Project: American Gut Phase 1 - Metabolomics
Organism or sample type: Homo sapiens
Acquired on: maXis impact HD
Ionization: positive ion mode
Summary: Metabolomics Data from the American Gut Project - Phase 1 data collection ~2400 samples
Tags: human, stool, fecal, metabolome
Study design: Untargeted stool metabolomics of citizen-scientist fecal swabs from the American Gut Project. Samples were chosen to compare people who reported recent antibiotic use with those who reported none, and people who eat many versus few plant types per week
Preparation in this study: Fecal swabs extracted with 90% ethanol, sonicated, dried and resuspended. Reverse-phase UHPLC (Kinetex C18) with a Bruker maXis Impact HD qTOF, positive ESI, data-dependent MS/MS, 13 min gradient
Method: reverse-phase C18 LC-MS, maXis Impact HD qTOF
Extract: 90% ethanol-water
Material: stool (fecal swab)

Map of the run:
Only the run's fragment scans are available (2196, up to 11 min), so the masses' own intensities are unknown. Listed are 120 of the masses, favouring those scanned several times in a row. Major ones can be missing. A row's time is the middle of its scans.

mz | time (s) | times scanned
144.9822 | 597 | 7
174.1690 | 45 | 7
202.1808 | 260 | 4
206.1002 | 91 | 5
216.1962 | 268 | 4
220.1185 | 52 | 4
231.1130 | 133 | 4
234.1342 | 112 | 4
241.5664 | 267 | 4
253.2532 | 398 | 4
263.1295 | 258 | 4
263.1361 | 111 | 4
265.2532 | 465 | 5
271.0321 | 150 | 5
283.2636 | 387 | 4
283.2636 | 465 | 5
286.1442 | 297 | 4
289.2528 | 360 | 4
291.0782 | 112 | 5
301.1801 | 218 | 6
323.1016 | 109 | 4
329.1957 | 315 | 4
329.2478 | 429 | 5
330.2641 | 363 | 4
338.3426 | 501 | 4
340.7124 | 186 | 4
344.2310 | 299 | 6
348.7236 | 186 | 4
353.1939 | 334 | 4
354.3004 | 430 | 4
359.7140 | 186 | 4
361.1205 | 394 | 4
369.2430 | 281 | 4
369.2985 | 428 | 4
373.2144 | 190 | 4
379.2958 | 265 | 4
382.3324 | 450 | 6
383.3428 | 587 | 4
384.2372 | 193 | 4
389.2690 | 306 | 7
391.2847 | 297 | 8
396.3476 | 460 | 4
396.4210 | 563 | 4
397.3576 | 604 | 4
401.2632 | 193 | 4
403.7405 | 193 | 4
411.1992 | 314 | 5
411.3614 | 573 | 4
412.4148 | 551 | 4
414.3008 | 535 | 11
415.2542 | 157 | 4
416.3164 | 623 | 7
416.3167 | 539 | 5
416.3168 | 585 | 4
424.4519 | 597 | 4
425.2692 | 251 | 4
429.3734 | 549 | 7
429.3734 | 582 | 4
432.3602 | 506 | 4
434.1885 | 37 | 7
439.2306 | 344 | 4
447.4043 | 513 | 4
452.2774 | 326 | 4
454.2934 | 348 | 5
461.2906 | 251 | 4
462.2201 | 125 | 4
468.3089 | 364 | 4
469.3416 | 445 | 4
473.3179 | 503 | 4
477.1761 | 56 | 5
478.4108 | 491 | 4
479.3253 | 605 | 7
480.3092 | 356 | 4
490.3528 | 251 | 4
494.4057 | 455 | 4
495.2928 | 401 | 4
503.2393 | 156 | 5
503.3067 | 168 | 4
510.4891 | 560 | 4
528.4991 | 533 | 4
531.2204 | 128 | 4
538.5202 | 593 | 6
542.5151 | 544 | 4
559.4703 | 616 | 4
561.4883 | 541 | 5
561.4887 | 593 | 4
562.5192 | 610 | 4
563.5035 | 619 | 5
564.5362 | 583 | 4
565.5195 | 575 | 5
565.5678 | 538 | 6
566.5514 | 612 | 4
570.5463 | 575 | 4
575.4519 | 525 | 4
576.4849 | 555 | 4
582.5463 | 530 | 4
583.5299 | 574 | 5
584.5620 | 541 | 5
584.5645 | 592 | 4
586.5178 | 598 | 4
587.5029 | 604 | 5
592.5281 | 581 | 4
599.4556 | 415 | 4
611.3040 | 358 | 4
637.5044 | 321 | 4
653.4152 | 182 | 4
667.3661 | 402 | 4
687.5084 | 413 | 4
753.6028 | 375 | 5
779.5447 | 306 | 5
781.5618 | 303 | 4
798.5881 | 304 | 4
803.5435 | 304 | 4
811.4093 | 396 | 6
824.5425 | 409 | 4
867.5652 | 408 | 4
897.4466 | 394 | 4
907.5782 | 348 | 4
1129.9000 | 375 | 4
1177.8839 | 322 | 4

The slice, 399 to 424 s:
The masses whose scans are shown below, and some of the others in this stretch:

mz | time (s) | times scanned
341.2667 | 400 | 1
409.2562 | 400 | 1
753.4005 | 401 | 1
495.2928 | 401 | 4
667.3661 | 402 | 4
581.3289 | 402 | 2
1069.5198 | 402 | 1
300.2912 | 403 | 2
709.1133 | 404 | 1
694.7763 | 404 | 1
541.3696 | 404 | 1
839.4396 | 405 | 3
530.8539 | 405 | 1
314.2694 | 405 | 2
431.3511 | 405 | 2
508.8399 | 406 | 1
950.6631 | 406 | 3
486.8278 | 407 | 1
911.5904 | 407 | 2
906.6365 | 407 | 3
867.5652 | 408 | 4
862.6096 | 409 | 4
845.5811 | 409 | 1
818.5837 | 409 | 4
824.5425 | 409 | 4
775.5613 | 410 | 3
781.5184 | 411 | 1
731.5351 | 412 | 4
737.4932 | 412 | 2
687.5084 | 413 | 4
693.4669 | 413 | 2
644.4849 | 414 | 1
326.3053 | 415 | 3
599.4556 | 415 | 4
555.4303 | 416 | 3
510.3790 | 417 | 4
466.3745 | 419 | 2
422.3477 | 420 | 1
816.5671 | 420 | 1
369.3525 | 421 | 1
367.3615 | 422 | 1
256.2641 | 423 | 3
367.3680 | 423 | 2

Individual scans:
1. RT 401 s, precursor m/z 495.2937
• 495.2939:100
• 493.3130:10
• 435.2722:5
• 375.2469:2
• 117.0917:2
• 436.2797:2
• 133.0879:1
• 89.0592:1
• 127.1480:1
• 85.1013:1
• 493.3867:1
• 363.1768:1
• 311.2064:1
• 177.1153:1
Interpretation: Tentative composition C25H44NaO8+.

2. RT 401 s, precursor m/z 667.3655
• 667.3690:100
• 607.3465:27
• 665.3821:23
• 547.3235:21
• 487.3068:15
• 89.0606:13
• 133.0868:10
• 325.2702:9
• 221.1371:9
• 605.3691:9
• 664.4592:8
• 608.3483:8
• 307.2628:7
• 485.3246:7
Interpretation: Neutral losses: C2H4O2 to 607.3465. Low-mass fragments fit 133.0868 C6H13O3+, 89.0606 C4H9O2+. Commonly read as 133.0868 (polyethylene glycol unit), 89.0606 (polyethylene glycol unit), though other structures fit.

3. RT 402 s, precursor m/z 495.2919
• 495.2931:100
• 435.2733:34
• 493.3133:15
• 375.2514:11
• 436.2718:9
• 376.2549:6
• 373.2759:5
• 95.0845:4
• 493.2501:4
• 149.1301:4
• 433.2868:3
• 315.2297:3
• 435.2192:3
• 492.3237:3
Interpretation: Tentative composition C25H44NaO8+. Estimated probability 0.57.
Peak assignments: 315.2297 C19H32NaO2+ (loss of C6H12O6); 373.2759 C24H37O3+; 375.2514 C21H36NaO4+ (loss of C4H8O4); 435.2733 C23H40NaO6+ (loss of C2H4O2); 495.2931 C25H44NaO8+ (precursor)

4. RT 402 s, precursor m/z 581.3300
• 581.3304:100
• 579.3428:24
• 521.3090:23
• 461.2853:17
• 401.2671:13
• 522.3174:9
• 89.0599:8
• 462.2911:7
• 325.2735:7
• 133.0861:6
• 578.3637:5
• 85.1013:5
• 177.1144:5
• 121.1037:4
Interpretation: Tentative composition C29H50NaO10+. This scan alone may not settle the call.

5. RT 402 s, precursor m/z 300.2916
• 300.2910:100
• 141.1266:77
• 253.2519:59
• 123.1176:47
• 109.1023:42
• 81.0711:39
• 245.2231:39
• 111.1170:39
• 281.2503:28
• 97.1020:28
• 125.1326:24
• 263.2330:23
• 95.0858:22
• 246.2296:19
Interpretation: Ion formula C18H38NO2+; adduct and structure open. This scan alone may not settle the call.

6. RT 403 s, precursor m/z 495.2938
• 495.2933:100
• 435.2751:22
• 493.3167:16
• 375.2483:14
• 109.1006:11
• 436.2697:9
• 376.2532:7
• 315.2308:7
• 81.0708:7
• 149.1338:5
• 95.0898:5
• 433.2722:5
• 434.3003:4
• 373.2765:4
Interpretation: Tentative composition C25H44NaO8+. This scan alone may not settle the call.

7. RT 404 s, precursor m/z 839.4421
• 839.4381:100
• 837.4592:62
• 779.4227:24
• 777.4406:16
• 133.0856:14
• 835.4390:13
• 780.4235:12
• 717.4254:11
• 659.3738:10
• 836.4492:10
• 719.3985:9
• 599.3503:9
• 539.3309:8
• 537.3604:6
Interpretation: Tentative composition C41H68NaO16+. This scan alone may not settle the call.

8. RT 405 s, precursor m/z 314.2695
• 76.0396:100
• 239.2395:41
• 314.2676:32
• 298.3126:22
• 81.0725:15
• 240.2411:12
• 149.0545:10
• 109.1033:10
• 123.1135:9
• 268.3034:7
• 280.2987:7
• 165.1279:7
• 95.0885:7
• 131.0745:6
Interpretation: Tentatively N-palmitoylglycine, CCCCCCCCCCCCCCCC(=O)NCC(=O)O or a related isomer (C18H35NO3, [M+H]+). Estimated probability 0.58.
Peak assignments: 76.0396 C2H6NO2+; 165.1279 C11H17O+; 314.2676 C18H36NO3+ (precursor)

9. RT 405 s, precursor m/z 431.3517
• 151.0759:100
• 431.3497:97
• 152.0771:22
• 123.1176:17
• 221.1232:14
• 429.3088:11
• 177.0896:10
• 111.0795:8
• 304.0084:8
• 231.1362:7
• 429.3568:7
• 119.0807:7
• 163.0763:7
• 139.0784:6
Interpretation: Low-mass fragments fit 123.1176 C9H15+. Formula candidates: C28H47O3+, score 0.25.

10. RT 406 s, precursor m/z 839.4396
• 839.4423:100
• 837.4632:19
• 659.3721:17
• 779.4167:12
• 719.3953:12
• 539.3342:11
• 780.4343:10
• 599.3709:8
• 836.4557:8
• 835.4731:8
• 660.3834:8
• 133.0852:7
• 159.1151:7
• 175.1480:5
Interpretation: Tentative composition C41H68NaO16+. This scan alone may not settle the call.

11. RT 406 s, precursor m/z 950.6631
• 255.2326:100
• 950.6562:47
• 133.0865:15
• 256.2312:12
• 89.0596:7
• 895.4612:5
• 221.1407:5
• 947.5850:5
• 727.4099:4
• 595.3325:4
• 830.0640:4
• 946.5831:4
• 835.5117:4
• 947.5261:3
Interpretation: Tentatively CCCCCCCCCCCCCC(=O)OCCOCCOCCOCCOCCOCCOCCOCCOCCOCCOCCOCCOCCOCCOCCOCCO or a related isomer (C46H92O18, [M+NH4]+). This scan alone may not settle the call. Estimated probability 0.70.
Peak assignments: 89.0596 C4H9O2+; 133.0865 C6H13O3+; 255.2326 C16H31O2+; 950.6562 C46H96NO18+ (precursor)

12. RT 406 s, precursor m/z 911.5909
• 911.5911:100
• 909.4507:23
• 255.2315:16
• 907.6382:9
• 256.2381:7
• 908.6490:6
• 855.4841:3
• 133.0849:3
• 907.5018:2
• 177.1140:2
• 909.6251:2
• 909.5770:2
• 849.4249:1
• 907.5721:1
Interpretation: Tentative composition C44H88NaO17+.

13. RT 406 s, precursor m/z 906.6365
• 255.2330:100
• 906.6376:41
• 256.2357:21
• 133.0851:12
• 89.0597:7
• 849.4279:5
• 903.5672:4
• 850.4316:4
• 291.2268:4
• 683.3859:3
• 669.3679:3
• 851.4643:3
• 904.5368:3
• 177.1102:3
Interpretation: Tentative composition C44H92NO17+. Another ion of the same compound would help confirm this. Estimated probability 0.77.
Peak assignments: 89.0597 C4H9O2+; 255.2330 C16H31O2+; 906.6376 C44H92NO17+ (precursor)

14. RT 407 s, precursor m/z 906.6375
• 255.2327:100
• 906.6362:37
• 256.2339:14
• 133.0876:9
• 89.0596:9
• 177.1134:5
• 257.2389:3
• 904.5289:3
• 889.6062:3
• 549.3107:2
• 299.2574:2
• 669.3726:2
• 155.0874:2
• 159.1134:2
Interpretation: Tentative composition C44H92NO17+. Another ion of the same compound would help confirm this. Estimated probability 0.75.
Peak assignments: 89.0596 C4H9O2+; 177.1134 C8H17O4+; 255.2327 C16H31O2+; 906.6362 C44H92NO17+ (precursor)

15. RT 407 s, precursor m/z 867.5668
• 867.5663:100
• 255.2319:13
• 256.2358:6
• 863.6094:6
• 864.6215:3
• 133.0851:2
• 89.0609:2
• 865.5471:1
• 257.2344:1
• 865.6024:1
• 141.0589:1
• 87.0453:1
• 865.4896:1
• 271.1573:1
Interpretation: Tentative composition C42H84NaO16+. Another ion of the same compound would help confirm this.

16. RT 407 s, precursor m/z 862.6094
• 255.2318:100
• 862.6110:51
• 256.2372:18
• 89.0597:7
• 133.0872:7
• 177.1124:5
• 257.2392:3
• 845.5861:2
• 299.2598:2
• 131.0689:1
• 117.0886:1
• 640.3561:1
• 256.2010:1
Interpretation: [M+NH4]+ of C42H84O16; probably CCCCCCCCCCCCCC(=O)OCCOCCOCCOCCOCCOCCOCCOCCOCCOCCOCCOCCOCCOCCO or a near isomer. Estimated probability 0.78.
Peak assignments: 89.0597 C4H9O2+; 133.0872 C6H13O3+; 177.1124 C8H17O4+; 255.2318 C16H31O2+; 862.6110 C42H88NO16+ (precursor)

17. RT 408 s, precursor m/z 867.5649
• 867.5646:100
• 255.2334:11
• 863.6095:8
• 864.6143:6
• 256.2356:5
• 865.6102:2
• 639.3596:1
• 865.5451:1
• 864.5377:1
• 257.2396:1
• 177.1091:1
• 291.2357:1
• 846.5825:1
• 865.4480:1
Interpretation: Elutes with scan 16, and the two masses fit one molecule, C42H84O16, as [M+NH4]+ there and [M+Na]+ here. So this ion is probably C42H84NaO16+.

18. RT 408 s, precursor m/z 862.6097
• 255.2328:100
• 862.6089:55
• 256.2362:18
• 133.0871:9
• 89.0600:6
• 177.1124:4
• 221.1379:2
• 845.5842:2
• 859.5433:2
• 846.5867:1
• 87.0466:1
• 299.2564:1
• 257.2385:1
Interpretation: [M+NH4]+ of C42H84O16; probably CCCCCCCCCCCCCC(=O)OCCOCCOCCOCCOCCOCCOCCOCCOCCOCCOCCOCCOCCOCCO or a near isomer. Estimated probability 0.78. Likely class: Fatty Acyls.
Peak assignments: 89.0600 C4H9O2+; 133.0871 C6H13O3+; 255.2328 C16H31O2+; 862.6089 C42H88NO16+ (precursor)

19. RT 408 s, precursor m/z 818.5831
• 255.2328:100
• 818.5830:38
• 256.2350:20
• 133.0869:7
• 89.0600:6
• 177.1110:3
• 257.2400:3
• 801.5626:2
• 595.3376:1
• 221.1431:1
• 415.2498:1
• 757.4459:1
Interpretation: [M+NH4]+ of C40H80O15; probably CCCCCCCCCCCCCC(=O)OCCOCCOCCOCCOCCOCCOCCOCCOCCOCCOCCOCCOCCO or a near isomer. Estimated probability 0.78. Likely class: Fatty Acyls.
Peak assignments: 89.0600 C4H9O2+; 133.0869 C6H13O3+; 255.2328 C16H31O2+; 818.5830 C40H84NO15+ (precursor)

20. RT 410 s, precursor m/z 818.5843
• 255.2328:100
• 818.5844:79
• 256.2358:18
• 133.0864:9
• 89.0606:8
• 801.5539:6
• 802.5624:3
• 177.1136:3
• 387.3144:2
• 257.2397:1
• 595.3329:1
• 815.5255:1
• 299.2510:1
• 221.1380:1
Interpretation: [M+NH4]+ of C40H80O15; probably CCCCCCCCCCCCCC(=O)OCCOCCOCCOCCOCCOCCOCCOCCOCCOCCOCCOCCOCCO or a near isomer. Estimated probability 0.78. Likely class: Fatty Acyls.
Peak assignments: 89.0606 C4H9O2+; 133.0864 C6H13O3+; 255.2328 C16H31O2+; 818.5844 C40H84NO15+ (precursor)

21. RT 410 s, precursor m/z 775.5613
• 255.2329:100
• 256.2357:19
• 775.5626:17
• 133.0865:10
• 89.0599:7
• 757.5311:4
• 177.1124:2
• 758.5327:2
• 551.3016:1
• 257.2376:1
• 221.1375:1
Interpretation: Tentative composition C39H81O14+. What was isolated is the M+2 isotope of that ion. Estimated probability 0.62.

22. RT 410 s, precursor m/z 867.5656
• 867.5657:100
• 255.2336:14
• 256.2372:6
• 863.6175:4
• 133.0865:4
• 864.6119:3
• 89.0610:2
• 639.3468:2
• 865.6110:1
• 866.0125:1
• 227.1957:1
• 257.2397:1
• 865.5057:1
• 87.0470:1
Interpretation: Elutes with scan 16, and together they fit one molecule, C42H84O16, as [M+NH4]+ there and [M+Na]+ here. [M+Na]+ of C42H84O16; probably CCCCCCCCCCCCCC(=O)OCCOCCOCCOCCOCCOCCOCCOCCOCCOCCOCCOCCOCCOCCO or a near isomer. Another ion of the same compound would help confirm this. Estimated probability 0.73.
Peak assignments: 133.0865 C6H13O3+; 255.2336 C16H31O2+; 867.5657 C42H84NaO16+ (precursor)

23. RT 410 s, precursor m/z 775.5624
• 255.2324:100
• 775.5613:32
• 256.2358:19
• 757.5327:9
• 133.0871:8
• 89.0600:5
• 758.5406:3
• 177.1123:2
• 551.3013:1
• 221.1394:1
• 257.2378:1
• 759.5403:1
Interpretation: Tentative composition C39H81O14+. What was isolated is the M+2 isotope of that ion. Estimated probability 0.62.

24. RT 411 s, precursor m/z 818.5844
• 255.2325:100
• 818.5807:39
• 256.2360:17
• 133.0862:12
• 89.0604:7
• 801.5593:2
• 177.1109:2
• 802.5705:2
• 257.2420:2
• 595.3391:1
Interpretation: [M+NH4]+ of C40H80O15; probably CCCCCCCCCCCCCC(=O)OCCOCCOCCOCCOCCOCCOCCOCCOCCOCCOCCOCCOCCO or a near isomer. Estimated probability 0.78.
Peak assignments: 89.0604 C4H9O2+; 133.0862 C6H13O3+; 255.2325 C16H31O2+

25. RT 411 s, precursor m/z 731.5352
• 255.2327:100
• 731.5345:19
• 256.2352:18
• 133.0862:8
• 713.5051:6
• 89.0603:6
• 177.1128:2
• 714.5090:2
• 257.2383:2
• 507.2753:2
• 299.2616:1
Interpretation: Low-mass fragments fit 133.0862 C6H13O3+, 89.0603 C4H9O2+. Formula candidates: C46H71N2O5+, score 0.09.

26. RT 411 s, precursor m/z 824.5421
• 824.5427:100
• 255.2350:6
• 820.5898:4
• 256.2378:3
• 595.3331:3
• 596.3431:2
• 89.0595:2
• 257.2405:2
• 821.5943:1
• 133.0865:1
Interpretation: Low-mass fragments fit 133.0865 C6H13O3+, 89.0595 C4H9O2+. Commonly read as 133.0865 (polyethylene glycol unit), 89.0595 (polyethylene glycol unit), though other structures fit.

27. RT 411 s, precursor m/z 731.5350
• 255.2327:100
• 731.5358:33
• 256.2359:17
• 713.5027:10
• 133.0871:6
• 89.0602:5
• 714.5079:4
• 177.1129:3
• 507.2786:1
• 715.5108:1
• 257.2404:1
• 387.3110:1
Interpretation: Low-mass fragments fit 89.0602 C4H9O2+. Formula candidates: C39H76N2O8P+, score 0.76. If right, neutral C39H75N2O8P, [M+H]+.

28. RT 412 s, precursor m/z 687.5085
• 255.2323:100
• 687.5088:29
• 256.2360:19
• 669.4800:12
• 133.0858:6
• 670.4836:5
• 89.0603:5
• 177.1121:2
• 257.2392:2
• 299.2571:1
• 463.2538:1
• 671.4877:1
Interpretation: Tentative composition C35H73O12+. What was isolated is the M+2 isotope of that ion. Estimated probability 0.69.

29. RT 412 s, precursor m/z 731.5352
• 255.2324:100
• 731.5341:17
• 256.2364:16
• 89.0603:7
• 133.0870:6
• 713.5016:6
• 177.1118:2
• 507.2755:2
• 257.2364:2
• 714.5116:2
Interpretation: Low-mass fragments fit 133.0870 C6H13O3+, 89.0603 C4H9O2+.

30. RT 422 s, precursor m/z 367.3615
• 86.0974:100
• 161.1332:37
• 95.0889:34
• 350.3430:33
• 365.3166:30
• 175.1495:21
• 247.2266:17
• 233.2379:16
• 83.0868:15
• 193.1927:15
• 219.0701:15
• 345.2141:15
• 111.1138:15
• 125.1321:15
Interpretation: Low-mass fragments fit 161.1332 C12H17+, 125.1321 C9H17+, 86.0974 C5H12N+. Commonly read as 86.0974 (leucine or isoleucine immonium), though other structures fit.

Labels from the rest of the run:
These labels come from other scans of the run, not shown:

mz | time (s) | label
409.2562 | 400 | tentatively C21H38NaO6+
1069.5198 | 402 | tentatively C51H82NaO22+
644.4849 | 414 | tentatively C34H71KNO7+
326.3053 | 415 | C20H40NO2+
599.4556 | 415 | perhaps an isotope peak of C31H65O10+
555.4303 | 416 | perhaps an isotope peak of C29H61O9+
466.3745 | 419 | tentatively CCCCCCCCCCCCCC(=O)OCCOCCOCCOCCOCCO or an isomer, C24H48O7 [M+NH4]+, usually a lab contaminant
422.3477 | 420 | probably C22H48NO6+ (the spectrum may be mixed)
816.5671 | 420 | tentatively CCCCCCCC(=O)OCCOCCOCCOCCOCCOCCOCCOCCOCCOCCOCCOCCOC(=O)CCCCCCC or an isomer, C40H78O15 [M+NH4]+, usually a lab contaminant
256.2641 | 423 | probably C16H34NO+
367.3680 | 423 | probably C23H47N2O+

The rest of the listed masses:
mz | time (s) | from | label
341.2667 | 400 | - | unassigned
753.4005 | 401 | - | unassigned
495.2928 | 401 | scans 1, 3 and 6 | tentatively C25H44NaO8+
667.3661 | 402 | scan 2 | unassigned
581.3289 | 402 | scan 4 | tentatively C29H50NaO10+
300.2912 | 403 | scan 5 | probably C18H38NO2+
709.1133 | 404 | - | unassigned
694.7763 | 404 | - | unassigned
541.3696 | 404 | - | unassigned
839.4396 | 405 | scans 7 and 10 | tentatively C41H68NaO16+
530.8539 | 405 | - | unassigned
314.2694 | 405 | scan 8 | tentatively N-palmitoylglycine or an isomer, C18H35NO3 [M+H]+
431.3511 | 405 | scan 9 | unassigned
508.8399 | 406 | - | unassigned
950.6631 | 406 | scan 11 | tentatively CCCCCCCCCCCCCC(=O)OCCOCCOCCOCCOCCOCCOCCOCCOCCOCCOCCOCCOCCOCCOCCOCCO or an isomer, C46H92O18 [M+NH4]+, usually a lab contaminant
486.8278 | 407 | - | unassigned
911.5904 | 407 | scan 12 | tentatively C44H88NaO17+
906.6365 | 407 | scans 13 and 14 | tentatively C44H92NO17+
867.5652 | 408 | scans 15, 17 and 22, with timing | probably [M+Na]+ of the molecule that gives 862.6096 (C42H84O16), usually a lab contaminant
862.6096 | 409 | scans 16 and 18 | likely CCCCCCCCCCCCCC(=O)OCCOCCOCCOCCOCCOCCOCCOCCOCCOCCOCCOCCOCCOCCO or an isomer, C42H84O16 [M+NH4]+, usually a lab contaminant
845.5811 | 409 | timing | probably [M+H]+ of the molecule that gives 862.6096 (C42H84O16), usually a lab contaminant
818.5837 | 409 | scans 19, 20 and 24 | likely CCCCCCCCCCCCCC(=O)OCCOCCOCCOCCOCCOCCOCCOCCOCCOCCOCCOCCOCCO or an isomer, C40H80O15 [M+NH4]+, usually a lab contaminant
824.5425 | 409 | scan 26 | unassigned
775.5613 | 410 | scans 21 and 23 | perhaps an isotope peak of C39H81O14+
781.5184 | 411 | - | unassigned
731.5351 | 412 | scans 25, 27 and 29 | unassigned
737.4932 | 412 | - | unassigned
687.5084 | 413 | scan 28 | perhaps an isotope peak of C35H73O12+
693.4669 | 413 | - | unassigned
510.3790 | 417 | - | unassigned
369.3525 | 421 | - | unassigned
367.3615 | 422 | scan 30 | unassigned

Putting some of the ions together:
- At 409 s, 3 masses probably come from one molecule, likely CCCCCCCCCCCCCC(=O)OCCOCCOCCOCCOCCOCCOCCOCCOCCOCCOCCOCCOCCOCCO or an isomer (C42H84O16), usually a lab contaminant: 862.6096 [M+NH4]+, 845.5811 [M+H]+ and 867.5652 [M+Na]+.